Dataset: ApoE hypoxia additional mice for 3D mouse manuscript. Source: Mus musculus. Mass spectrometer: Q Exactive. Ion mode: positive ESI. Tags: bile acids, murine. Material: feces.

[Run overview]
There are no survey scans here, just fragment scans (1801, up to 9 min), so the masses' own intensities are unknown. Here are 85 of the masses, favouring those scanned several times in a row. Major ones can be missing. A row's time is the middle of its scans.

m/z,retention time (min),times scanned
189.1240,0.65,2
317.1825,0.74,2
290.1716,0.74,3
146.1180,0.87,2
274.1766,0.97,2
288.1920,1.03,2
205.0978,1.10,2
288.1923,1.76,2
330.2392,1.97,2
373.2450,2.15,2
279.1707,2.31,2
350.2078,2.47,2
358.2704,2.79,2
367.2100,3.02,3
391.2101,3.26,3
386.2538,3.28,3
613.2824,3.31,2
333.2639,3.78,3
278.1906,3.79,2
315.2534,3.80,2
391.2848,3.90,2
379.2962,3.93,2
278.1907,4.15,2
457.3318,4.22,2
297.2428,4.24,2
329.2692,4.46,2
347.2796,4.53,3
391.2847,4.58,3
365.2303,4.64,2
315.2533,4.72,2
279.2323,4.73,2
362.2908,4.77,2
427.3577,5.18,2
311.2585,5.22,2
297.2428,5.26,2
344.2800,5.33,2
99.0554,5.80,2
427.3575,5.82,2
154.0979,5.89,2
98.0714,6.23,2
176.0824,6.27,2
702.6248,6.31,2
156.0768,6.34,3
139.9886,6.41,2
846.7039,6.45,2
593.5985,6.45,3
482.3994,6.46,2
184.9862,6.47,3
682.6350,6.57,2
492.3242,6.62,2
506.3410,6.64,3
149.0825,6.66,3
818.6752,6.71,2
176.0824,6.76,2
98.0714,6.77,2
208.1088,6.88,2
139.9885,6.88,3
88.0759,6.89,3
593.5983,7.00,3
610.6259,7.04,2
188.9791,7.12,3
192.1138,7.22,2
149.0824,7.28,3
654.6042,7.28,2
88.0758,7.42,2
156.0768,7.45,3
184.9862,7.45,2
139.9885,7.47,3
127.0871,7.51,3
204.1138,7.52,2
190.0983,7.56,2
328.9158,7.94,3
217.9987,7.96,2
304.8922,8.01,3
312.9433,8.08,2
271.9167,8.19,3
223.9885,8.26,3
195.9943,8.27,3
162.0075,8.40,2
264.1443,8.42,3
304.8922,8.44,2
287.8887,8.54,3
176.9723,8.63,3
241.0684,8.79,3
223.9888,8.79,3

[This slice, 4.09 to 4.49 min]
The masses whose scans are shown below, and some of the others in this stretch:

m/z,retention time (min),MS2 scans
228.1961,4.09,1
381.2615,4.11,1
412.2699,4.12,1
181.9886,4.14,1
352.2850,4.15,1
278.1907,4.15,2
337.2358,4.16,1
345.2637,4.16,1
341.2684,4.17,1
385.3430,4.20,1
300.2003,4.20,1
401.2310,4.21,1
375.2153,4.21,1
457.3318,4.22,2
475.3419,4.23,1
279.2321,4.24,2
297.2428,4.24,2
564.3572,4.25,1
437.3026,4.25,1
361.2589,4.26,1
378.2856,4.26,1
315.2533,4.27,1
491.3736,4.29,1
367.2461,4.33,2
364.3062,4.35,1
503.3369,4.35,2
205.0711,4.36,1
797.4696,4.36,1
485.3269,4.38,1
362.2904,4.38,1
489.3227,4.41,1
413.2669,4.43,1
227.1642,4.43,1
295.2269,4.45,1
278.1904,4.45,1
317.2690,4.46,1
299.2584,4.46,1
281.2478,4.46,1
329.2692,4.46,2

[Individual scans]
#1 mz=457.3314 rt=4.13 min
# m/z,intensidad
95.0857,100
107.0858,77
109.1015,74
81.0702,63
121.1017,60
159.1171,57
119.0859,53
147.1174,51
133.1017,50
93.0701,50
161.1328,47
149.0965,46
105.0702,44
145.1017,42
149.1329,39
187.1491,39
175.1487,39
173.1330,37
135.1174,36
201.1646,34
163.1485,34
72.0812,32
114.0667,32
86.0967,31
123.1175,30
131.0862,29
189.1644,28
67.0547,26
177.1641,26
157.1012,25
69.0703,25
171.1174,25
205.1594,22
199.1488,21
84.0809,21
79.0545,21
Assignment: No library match. No formula scored well. By mass alone: 173.1330 C13H17+, 171.1174 C13H15+, 163.1485 C12H19+, 161.1328 C12H17+, 159.1171 C12H15+, 157.1012 C12H13+, 149.1329 C11H17+, 149.0965 C10H13O+, 147.1174 C11H15+, 145.1017 C11H13+, 135.1174 C10H15+, 133.1017 C10H13+, 131.0862 C10H11+, 123.1175 C9H15+, 121.1017 C9H13+, 119.0859 C9H11+, 114.0667 C4H8N3O+, 109.1015 C8H13+, 107.0858 C8H11+, 105.0702 C8H9+, 95.0857 C7H11+, 93.0701 C7H9+, 86.0967 C5H12N+, 84.0809 C5H10N+, 81.0702 C6H9+, 79.0545 C6H7+, 72.0812 C4H10N+, 69.0703 C5H9+, 67.0547 C5H7+.

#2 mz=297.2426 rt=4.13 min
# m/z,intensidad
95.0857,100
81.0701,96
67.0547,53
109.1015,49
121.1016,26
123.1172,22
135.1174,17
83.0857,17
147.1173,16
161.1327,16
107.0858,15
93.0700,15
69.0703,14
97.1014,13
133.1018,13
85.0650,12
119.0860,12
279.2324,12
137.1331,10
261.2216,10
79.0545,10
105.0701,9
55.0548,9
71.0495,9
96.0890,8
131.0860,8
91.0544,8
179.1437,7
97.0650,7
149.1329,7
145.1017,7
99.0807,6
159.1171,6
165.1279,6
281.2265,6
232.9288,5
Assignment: A weak lead: FA 18:1;O2, C18H34O4, [M+H-H2O]+. Estimated probability 0.55.
Assigned peaks: 55.0548 C4H7+; 67.0547 C5H7+; 69.0703 C5H9+; 71.0495 C4H7O+; 79.0545 C6H7+; 81.0701 C6H9+; 83.0857 C6H11+; 85.0650 C5H9O+; 91.0544 C7H7+; 93.0700 C7H9+; 95.0857 C7H11+; 97.0650 C6H9O+; 97.1014 C7H13+; 99.0807 C6H11O+; 105.0701 C8H9+; 107.0858 C8H11+; 109.1015 C8H13+; 119.0860 C9H11+; 121.1016 C9H13+; 123.1172 C9H15+; 131.0860 C10H11+; 133.1018 C10H13+; 135.1174 C10H15+; 137.1331 C10H17+; 145.1017 C11H13+; 147.1173 C11H15+; 149.1329 C11H17+; 159.1171 C12H15+; 161.1327 C12H17+; 165.1279 C11H17O+; 179.1437 C12H19O+; 261.2216 C18H29O+; 279.2324 C18H31O2+

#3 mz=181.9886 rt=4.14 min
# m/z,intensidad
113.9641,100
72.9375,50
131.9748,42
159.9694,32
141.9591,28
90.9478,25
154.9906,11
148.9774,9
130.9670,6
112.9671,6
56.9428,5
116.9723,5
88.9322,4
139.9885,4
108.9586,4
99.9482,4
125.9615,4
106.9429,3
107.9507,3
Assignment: Reads as inorganic or metal-containing ion. Estimated probability 0.80.

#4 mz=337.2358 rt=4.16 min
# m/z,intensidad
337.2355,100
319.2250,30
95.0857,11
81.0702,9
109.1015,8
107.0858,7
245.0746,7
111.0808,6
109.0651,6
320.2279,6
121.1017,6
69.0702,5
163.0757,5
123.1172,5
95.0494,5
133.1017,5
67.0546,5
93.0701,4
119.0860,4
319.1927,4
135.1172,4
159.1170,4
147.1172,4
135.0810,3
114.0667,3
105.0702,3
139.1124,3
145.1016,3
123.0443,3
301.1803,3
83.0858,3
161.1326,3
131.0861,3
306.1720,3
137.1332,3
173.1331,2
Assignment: Likely formula C18H34O4 ([M+Na]+, ion C18H34NaO4+). This ion alone may not settle the call. Estimated probability 0.82.
Assigned peaks: 67.0546 C5H7+; 69.0702 C5H9+; 81.0702 C6H9+; 83.0858 C6H11+; 93.0701 C7H9+; 95.0494 C6H7O+; 95.0857 C7H11+; 105.0702 C8H9+; 107.0858 C8H11+; 109.0651 C7H9O+; 109.1015 C8H13+; 111.0808 C7H11O+; 119.0860 C9H11+; 121.1017 C9H13+; 123.0443 C7H7O2+; 123.1172 C9H15+; 131.0861 C10H11+; 133.1017 C10H13+; 135.0810 C9H11O+; 135.1172 C10H15+; 137.1332 C10H17+; 139.1124 C9H15O+; 145.1016 C11H13+; 147.1172 C11H15+; 159.1170 C12H15+; 161.1326 C12H17+; 173.1331 C13H17+; 319.2250 C18H32NaO3+; 337.2355 precursor

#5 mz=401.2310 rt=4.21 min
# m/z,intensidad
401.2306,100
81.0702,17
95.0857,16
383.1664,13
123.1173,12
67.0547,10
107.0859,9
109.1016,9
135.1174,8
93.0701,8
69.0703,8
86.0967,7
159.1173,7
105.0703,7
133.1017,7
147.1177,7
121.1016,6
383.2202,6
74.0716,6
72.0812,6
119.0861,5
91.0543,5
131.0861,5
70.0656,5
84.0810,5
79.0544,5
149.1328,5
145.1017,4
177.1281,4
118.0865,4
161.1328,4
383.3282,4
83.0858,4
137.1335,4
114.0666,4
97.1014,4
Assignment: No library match. No formula scored well. Losses from the precursor: H2O to 383.2202. By mass alone: 161.1328 C12H17+, 159.1173 C12H15+, 149.1328 C11H17+, 147.1177 C11H15+, 145.1017 C11H13+, 135.1174 C10H15+, 133.1017 C10H13+, 131.0861 C10H11+, 123.1173 C9H15+, 121.1016 C9H13+, 119.0861 C9H11+, 118.0865 C5H12NO2+, 114.0666 C4H8N3O+, 109.1016 C8H13+, 107.0859 C8H11+, 105.0703 C8H9+, 97.1014 C7H13+, 95.0857 C7H11+, 93.0701 C7H9+, 91.0543 C7H7+, 86.0967 C5H12N+, 84.0810 C5H10N+, 83.0858 C6H11+, 81.0702 C6H9+, 79.0544 C6H7+, 74.0716 C2H8N3+, 72.0812 C4H10N+, 70.0656 C4H8N+, 69.0703 C5H9+, 67.0547 C5H7+.

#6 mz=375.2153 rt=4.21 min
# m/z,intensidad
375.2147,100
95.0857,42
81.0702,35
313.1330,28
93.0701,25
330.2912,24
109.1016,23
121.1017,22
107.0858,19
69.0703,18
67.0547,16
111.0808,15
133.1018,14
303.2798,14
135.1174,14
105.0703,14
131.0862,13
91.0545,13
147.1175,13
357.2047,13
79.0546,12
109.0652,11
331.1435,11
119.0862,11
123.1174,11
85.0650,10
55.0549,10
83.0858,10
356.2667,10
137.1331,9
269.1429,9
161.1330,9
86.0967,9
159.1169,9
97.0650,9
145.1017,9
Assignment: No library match. No formula scored well. Losses from the precursor: H2O to 357.2047. By mass alone: 161.1330 C12H17+, 159.1169 C12H15+, 147.1175 C11H15+, 145.1017 C11H13+, 137.1331 C10H17+, 135.1174 C10H15+, 133.1018 C10H13+, 131.0862 C10H11+, 123.1174 C9H15+, 121.1017 C9H13+, 119.0862 C9H11+, 111.0808 C7H11O+, 109.1016 C8H13+, 109.0652 C7H9O+, 107.0858 C8H11+, 105.0703 C8H9+, 97.0650 C6H9O+, 95.0857 C7H11+, 93.0701 C7H9+, 91.0545 C7H7+, 86.0967 C5H12N+, 85.0650 C5H9O+, 83.0858 C6H11+, 81.0702 C6H9+, 79.0546 C6H7+, 69.0703 C5H9+, 67.0547 C5H7+, 55.0549 C4H7+.

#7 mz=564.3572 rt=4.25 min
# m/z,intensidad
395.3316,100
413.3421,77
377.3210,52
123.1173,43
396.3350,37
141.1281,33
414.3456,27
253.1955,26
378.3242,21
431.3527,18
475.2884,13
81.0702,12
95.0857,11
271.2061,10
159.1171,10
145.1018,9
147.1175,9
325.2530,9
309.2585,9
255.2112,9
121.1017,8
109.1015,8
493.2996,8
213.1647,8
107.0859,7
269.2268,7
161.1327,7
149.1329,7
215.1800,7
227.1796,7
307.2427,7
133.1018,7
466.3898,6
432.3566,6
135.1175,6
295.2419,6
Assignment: Likely formula C28H50O8S ([M+NH4]+, ion C28H54NO8S+).

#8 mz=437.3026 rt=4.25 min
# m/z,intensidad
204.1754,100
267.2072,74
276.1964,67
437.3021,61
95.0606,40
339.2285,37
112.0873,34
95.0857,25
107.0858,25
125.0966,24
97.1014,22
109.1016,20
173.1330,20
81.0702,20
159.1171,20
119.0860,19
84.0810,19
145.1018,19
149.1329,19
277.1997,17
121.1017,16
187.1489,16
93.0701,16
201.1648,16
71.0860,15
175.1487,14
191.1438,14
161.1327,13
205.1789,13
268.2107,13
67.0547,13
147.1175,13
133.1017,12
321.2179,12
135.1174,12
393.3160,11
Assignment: Tentative composition C24H41N2O5+. Estimated probability 0.64.
Assigned peaks: 67.0547 C5H7+; 71.0860 C5H11+; 81.0702 C6H9+; 84.0810 C5H10N+; 93.0701 C7H9+; 95.0606 C5H7N2+; 95.0857 C7H11+; 97.1014 C7H13+; 107.0858 C8H11+; 109.1016 C8H13+; 119.0860 C9H11+; 121.1017 C9H13+; 125.0966 C8H13O+; 133.1017 C10H13+; 135.1174 C10H15+; 145.1018 C11H13+; 147.1175 C11H15+; 149.1329 C11H17+; 159.1171 C12H15+; 161.1327 C12H17+; 173.1330 C13H17+; 175.1487 C13H19+; 187.1489 C14H19+; 191.1438 C13H19O+; 201.1648 C15H21+; 204.1754 C14H22N+; 267.2072 C15H27N2O2+; 276.1964 C17H26NO2+; 321.2179 C18H29N2O3+; 339.2285 C18H31N2O4+; 437.3021 precursor

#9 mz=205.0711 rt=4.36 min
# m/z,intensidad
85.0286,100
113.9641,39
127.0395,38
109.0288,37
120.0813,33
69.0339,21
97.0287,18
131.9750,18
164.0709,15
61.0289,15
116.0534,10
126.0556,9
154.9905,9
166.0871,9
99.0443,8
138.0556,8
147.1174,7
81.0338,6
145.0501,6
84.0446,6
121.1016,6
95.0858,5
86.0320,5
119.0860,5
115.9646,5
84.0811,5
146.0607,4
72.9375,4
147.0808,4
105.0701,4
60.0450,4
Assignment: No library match. No formula scored well. By mass alone: 166.0871 C9H12NO2+, 145.0501 C6H9O4+, 138.0556 C7H8NO2+, 127.0395 C6H7O3+, 126.0556 C6H8NO2+, 99.0443 C5H7O2+, 97.0287 C5H5O2+, 85.0286 C4H5O2+, 84.0446 C4H6NO+, 81.0338 C5H5O+, 69.0339 C4H5O+, 61.0289 C2H5O2+.

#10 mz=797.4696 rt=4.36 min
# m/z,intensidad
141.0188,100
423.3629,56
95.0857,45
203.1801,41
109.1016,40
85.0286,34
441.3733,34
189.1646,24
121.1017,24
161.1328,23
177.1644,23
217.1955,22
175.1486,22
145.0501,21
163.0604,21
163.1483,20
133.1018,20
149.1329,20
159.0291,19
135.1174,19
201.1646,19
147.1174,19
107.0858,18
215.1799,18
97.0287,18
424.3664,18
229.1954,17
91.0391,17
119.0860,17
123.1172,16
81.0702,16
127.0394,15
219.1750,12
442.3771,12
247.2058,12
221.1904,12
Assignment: [M+H]+ of C42H68O14; a weak lead is Soyasaponin III, CC1(C)CC(O)C2(C)CCC3(C)C(=CCC4C5(C)CCC(OC6OC(C(=O)O)C(O)C(O)C6OC6OC(CO)C(O)C(O)C6O)C(C)(CO)C5CCC43C)C2C1 or something close to it. Estimated probability 0.52.
Assigned peaks: 81.0702 C6H9+; 85.0286 C4H5O2+; 91.0391 C3H7O3+; 95.0857 C7H11+; 97.0287 C5H5O2+; 107.0858 C8H11+; 109.1016 C8H13+; 119.0860 C9H11+; 121.1017 C9H13+; 123.1172 C9H15+; 127.0394 C6H7O3+; 133.1018 C10H13+; 135.1174 C10H15+; 141.0188 C6H5O4+; 145.0501 C6H9O4+; 147.1174 C11H15+; 149.1329 C11H17+; 159.0291 C6H7O5+; 161.1328 C12H17+; 163.0604 C6H11O5+; 163.1483 C12H19+; 175.1486 C13H19+; 177.1644 C13H21+; 189.1646 C14H21+; 201.1646 C15H21+; 203.1801 C15H23+; 215.1799 C16H23+; 217.1955 C16H25+; 219.1750 C15H23O+; 221.1904 C15H25O+; 229.1954 C17H25+; 247.2058 C17H27O+; 423.3629 C30H47O+; 441.3733 C30H49O2+
Ranked candidates for C42H68O14 [M+H]+: Soyasaponin III, CC1(C)CC(O)C2(C)CCC3(C)C(=CCC4C5(C)CCC(OC6OC(C(=O)O)C(O)C(O)C6OC6OC(CO)C(O)C(O)C6O)C(C)(CO)C5CCC43C)C2C1: 0.29; none of these: 0.71

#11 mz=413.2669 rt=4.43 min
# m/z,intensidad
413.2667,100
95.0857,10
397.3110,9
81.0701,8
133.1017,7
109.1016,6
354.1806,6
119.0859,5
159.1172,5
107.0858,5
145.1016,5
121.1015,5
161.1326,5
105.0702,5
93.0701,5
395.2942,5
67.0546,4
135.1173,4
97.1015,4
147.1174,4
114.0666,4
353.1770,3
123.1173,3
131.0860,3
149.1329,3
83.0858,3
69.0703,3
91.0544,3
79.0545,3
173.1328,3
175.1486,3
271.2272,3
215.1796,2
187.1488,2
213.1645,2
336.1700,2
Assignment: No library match. No formula scored well. By mass alone: 173.1328 C13H17+, 161.1326 C12H17+, 159.1172 C12H15+, 149.1329 C11H17+, 147.1174 C11H15+, 145.1016 C11H13+, 135.1173 C10H15+, 133.1017 C10H13+, 131.0860 C10H11+, 123.1173 C9H15+, 121.1015 C9H13+, 119.0859 C9H11+, 114.0666 C4H8N3O+, 109.1016 C8H13+, 107.0858 C8H11+, 105.0702 C8H9+, 97.1015 C7H13+, 95.0857 C7H11+, 93.0701 C7H9+, 91.0544 C7H7+, 83.0858 C6H11+, 81.0701 C6H9+, 79.0545 C6H7+, 69.0703 C5H9+, 67.0546 C5H7+.

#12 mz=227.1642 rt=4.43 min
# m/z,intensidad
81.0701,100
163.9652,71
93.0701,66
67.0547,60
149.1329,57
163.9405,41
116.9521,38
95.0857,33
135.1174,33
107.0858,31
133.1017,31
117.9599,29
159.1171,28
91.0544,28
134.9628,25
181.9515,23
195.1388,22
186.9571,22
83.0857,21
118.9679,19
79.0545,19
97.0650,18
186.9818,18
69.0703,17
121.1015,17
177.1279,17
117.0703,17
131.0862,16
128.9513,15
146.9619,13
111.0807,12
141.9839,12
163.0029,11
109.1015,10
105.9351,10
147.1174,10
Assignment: Likely formula C13H22O3 ([M+H]+, ion C13H23O3+). Estimated probability 0.73.
Assigned peaks: 67.0547 C5H7+; 69.0703 C5H9+; 79.0545 C6H7+; 81.0701 C6H9+; 83.0857 C6H11+; 91.0544 C7H7+; 93.0701 C7H9+; 95.0857 C7H11+; 97.0650 C6H9O+; 107.0858 C8H11+; 109.1015 C8H13+; 111.0807 C7H11O+; 117.0703 C9H9+; 121.1015 C9H13+; 131.0862 C10H11+; 133.1017 C10H13+; 135.1174 C10H15+; 147.1174 C11H15+; 149.1329 C11H17+; 159.1171 C12H15+; 177.1279 C12H17O+; 195.1388 C12H19O2+

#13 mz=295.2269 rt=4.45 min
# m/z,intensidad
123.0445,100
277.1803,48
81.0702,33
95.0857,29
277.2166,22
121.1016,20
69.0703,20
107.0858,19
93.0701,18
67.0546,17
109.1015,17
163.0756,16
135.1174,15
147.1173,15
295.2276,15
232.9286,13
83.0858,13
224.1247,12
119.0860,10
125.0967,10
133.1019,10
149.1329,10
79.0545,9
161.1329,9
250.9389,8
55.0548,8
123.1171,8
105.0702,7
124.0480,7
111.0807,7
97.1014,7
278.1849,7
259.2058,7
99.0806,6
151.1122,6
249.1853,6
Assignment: The ion is C18H31O3+. Estimated probability 0.99.
Assigned peaks: 55.0548 C4H7+; 67.0546 C5H7+; 69.0703 C5H9+; 79.0545 C6H7+; 81.0702 C6H9+; 83.0858 C6H11+; 93.0701 C7H9+; 95.0857 C7H11+; 97.1014 C7H13+; 99.0806 C6H11O+; 105.0702 C8H9+; 107.0858 C8H11+; 109.1015 C8H13+; 111.0807 C7H11O+; 119.0860 C9H11+; 121.1016 C9H13+; 123.0445 C7H7O2+; 123.1171 C9H15+; 125.0967 C8H13O+; 133.1019 C10H13+; 135.1174 C10H15+; 147.1173 C11H15+; 149.1329 C11H17+; 151.1122 C10H15O+; 161.1329 C12H17+; 249.1853 C16H25O2+; 259.2058 C18H27O+; 277.2166 C18H29O2+; 295.2276 precursor

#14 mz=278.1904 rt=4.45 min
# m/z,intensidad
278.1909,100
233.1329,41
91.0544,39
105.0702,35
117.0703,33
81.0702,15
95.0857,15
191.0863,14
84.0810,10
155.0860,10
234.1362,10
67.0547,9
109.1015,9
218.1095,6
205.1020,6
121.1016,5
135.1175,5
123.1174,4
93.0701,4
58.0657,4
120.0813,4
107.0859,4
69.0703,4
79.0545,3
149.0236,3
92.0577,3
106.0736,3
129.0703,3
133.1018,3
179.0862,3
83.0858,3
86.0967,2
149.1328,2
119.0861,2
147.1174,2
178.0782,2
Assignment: Formula C20H23N, ion [M+H]+. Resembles Amitriptyline (CN(C)CCC=C1c2ccccc2CCc2ccccc21) but not peak for peak; possibly an isomer.
Assigned peaks: 58.0657 C3H8N+; 84.0810 C5H10N+; 91.0544 C7H7+; 105.0702 C8H9+; 117.0703 C9H9+; 129.0703 C10H9+; 155.0860 C12H11+; 179.0862 C14H11+; 191.0863 C15H11+; 205.1020 C16H13+; 218.1095 C17H14+•; 233.1329 C18H17+; 278.1909 precursor

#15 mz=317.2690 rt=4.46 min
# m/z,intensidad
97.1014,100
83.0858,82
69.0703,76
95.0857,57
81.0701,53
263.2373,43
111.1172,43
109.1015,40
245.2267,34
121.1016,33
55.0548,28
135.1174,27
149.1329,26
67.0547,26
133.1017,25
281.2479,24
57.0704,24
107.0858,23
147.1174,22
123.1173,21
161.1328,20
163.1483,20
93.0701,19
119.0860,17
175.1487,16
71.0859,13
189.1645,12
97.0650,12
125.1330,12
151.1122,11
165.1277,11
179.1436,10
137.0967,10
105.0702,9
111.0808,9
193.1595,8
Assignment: Likely formula C18H36O4 ([M+H]+, ion C18H37O4+). Estimated probability 0.97. Class: Fatty Acyls.
Assigned peaks: 55.0548 C4H7+; 57.0704 C4H9+; 67.0547 C5H7+; 69.0703 C5H9+; 71.0859 C5H11+; 81.0701 C6H9+; 83.0858 C6H11+; 93.0701 C7H9+; 95.0857 C7H11+; 97.0650 C6H9O+; 97.1014 C7H13+; 105.0702 C8H9+; 107.0858 C8H11+; 109.1015 C8H13+; 111.0808 C7H11O+; 111.1172 C8H15+; 119.0860 C9H11+; 121.1016 C9H13+; 123.1173 C9H15+; 125.1330 C9H17+; 133.1017 C10H13+; 135.1174 C10H15+; 137.0967 C9H13O+; 147.1174 C11H15+; 149.1329 C11H17+; 151.1122 C10H15O+; 161.1328 C12H17+; 163.1483 C12H19+; 165.1277 C11H17O+; 245.2267 C18H29+; 263.2373 C18H31O+; 281.2479 C18H33O2+

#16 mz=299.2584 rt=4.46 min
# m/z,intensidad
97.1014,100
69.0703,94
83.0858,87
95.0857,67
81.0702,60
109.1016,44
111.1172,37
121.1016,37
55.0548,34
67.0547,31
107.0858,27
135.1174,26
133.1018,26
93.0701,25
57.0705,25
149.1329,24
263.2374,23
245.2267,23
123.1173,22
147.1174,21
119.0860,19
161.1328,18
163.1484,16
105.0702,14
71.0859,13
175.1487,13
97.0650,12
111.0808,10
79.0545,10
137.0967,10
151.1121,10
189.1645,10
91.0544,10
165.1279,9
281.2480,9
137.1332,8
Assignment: Comes out with scan 15, and together they fit one molecule, C18H36O4, as [M+H]+ there and [M+H-H2O]+ here. So this ion is probably C18H35O3+.
Assigned peaks: 55.0548 C4H7+; 57.0705 C4H9+; 67.0547 C5H7+; 69.0703 C5H9+; 71.0859 C5H11+; 79.0545 C6H7+; 81.0702 C6H9+; 83.0858 C6H11+; 91.0544 C7H7+; 93.0701 C7H9+; 95.0857 C7H11+; 97.0650 C6H9O+; 97.1014 C7H13+; 105.0702 C8H9+; 107.0858 C8H11+; 109.1016 C8H13+; 111.0808 C7H11O+; 111.1172 C8H15+; 119.0860 C9H11+; 121.1016 C9H13+; 123.1173 C9H15+; 133.1018 C10H13+; 135.1174 C10H15+; 137.0967 C9H13O+; 137.1332 C10H17+; 147.1174 C11H15+; 149.1329 C11H17+; 151.1121 C10H15O+; 161.1328 C12H17+; 163.1484 C12H19+; 245.2267 C18H29+; 263.2374 C18H31O+; 281.2480 C18H33O2+

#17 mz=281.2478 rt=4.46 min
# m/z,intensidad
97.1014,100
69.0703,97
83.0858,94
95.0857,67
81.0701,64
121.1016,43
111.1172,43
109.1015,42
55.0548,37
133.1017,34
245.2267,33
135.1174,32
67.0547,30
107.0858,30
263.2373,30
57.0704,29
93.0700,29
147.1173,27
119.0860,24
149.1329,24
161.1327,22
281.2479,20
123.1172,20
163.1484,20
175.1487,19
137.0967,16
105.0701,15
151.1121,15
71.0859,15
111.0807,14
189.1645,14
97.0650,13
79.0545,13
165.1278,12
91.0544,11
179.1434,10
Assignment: Elutes with scan 15, and the two masses fit one molecule, C18H36O4, as [M+H]+ there and [M+H-2H2O]+ here. That would make the ion C18H33O2+.
Assigned peaks: 55.0548 C4H7+; 57.0704 C4H9+; 67.0547 C5H7+; 69.0703 C5H9+; 71.0859 C5H11+; 79.0545 C6H7+; 81.0701 C6H9+; 83.0858 C6H11+; 91.0544 C7H7+; 93.0700 C7H9+; 95.0857 C7H11+; 97.0650 C6H9O+; 97.1014 C7H13+; 105.0701 C8H9+; 107.0858 C8H11+; 109.1015 C8H13+; 111.0807 C7H11O+; 111.1172 C8H15+; 119.0860 C9H11+; 121.1016 C9H13+; 123.1172 C9H15+; 133.1017 C10H13+; 135.1174 C10H15+; 137.0967 C9H13O+; 147.1173 C11H15+; 149.1329 C11H17+; 151.1121 C10H15O+; 163.1484 C12H19+; 165.1278 C11H17O+; 179.1434 C12H19O+; 245.2267 C18H29+; 263.2373 C18H31O+; 281.2479 precursor

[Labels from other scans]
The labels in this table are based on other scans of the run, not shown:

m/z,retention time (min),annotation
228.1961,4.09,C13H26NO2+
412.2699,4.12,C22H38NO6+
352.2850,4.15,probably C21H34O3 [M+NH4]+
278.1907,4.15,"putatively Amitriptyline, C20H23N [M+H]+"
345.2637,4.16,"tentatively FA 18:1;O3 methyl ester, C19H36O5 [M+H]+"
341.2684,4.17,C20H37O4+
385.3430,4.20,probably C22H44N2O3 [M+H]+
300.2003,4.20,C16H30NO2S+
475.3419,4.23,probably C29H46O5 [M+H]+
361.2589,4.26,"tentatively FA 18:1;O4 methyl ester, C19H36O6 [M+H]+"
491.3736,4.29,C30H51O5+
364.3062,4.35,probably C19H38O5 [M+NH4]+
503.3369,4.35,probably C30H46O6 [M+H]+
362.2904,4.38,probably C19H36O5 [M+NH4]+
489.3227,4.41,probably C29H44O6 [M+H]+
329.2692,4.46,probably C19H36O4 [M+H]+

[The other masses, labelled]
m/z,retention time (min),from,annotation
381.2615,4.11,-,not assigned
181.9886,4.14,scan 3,probably an inorganic or metal-containing ion
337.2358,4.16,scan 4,probably C18H34O4 [M+Na]+
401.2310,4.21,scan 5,not assigned
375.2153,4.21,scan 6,not assigned
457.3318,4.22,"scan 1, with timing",probably [M+H-H2O]+ of the molecule that gives 475.3419 (C29H46O5)
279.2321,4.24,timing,probably [M+H-2H2O]+ of the molecule that gives 297.2428 (tentatively FA 18:1;O2)
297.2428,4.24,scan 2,"tentatively FA 18:1;O2, C18H34O4 [M+H-H2O]+"
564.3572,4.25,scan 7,probably C28H50O8S [M+NH4]+
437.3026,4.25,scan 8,tentatively C24H41N2O5+
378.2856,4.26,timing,probably [M+NH4]+ of the molecule that gives 361.2589 (tentatively FA 18:1;O4 methyl ester)
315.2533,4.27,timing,probably [M+H]+ of the molecule that gives 297.2428 (tentatively FA 18:1;O2)
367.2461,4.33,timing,probably [M+Na]+ of the molecule that gives 362.2904 (C19H36O5)
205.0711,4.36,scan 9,not assigned
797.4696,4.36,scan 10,"tentatively Soyasaponin III or an isomer, C42H68O14 [M+H]+"
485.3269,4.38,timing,probably [M+H-H2O]+ of the molecule that gives 503.3369 (C30H46O6)
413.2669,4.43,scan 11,not assigned
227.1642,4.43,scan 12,probably C13H22O3 [M+H]+
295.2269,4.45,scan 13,C18H31O3+
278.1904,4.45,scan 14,"tentatively Amitriptyline or an isomer, C20H23N [M+H]+"
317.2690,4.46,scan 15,probably C18H36O4 [M+H]+
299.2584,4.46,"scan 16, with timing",probably [M+H-H2O]+ of the molecule that gives 317.2690 (C18H36O4)
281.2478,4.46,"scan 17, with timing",probably [M+H-2H2O]+ of the molecule that gives 317.2690 (C18H36O4)

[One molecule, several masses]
- At 4.23 min, 2 masses probably come from one molecule, C29H46O5: 475.3419 [M+H]+ and 457.3318 [M+H-H2O]+.
- At 4.24 min, 3 masses probably come from one molecule, tentatively FA 18:1;O2 (C18H34O4): 297.2428 [M+H-H2O]+, 315.2533 [M+H]+ and 279.2321 [M+H-2H2O]+.
- At 4.26 min, 2 masses probably come from one molecule, tentatively FA 18:1;O4 methyl ester (C19H36O6): 361.2589 [M+H]+ and 378.2856 [M+NH4]+.
- At 4.35 min, 2 masses probably come from one molecule, C30H46O6: 503.3369 [M+H]+ and 485.3269 [M+H-H2O]+.
- At 4.38 min, 2 masses probably come from one molecule, C19H36O5: 362.2904 [M+NH4]+ and 367.2461 [M+Na]+.
- At 4.46 min, 3 masses probably come from one molecule, C18H36O4: 317.2690 [M+H]+, 299.2584 [M+H-H2O]+ and 281.2478 [M+H-2H2O]+.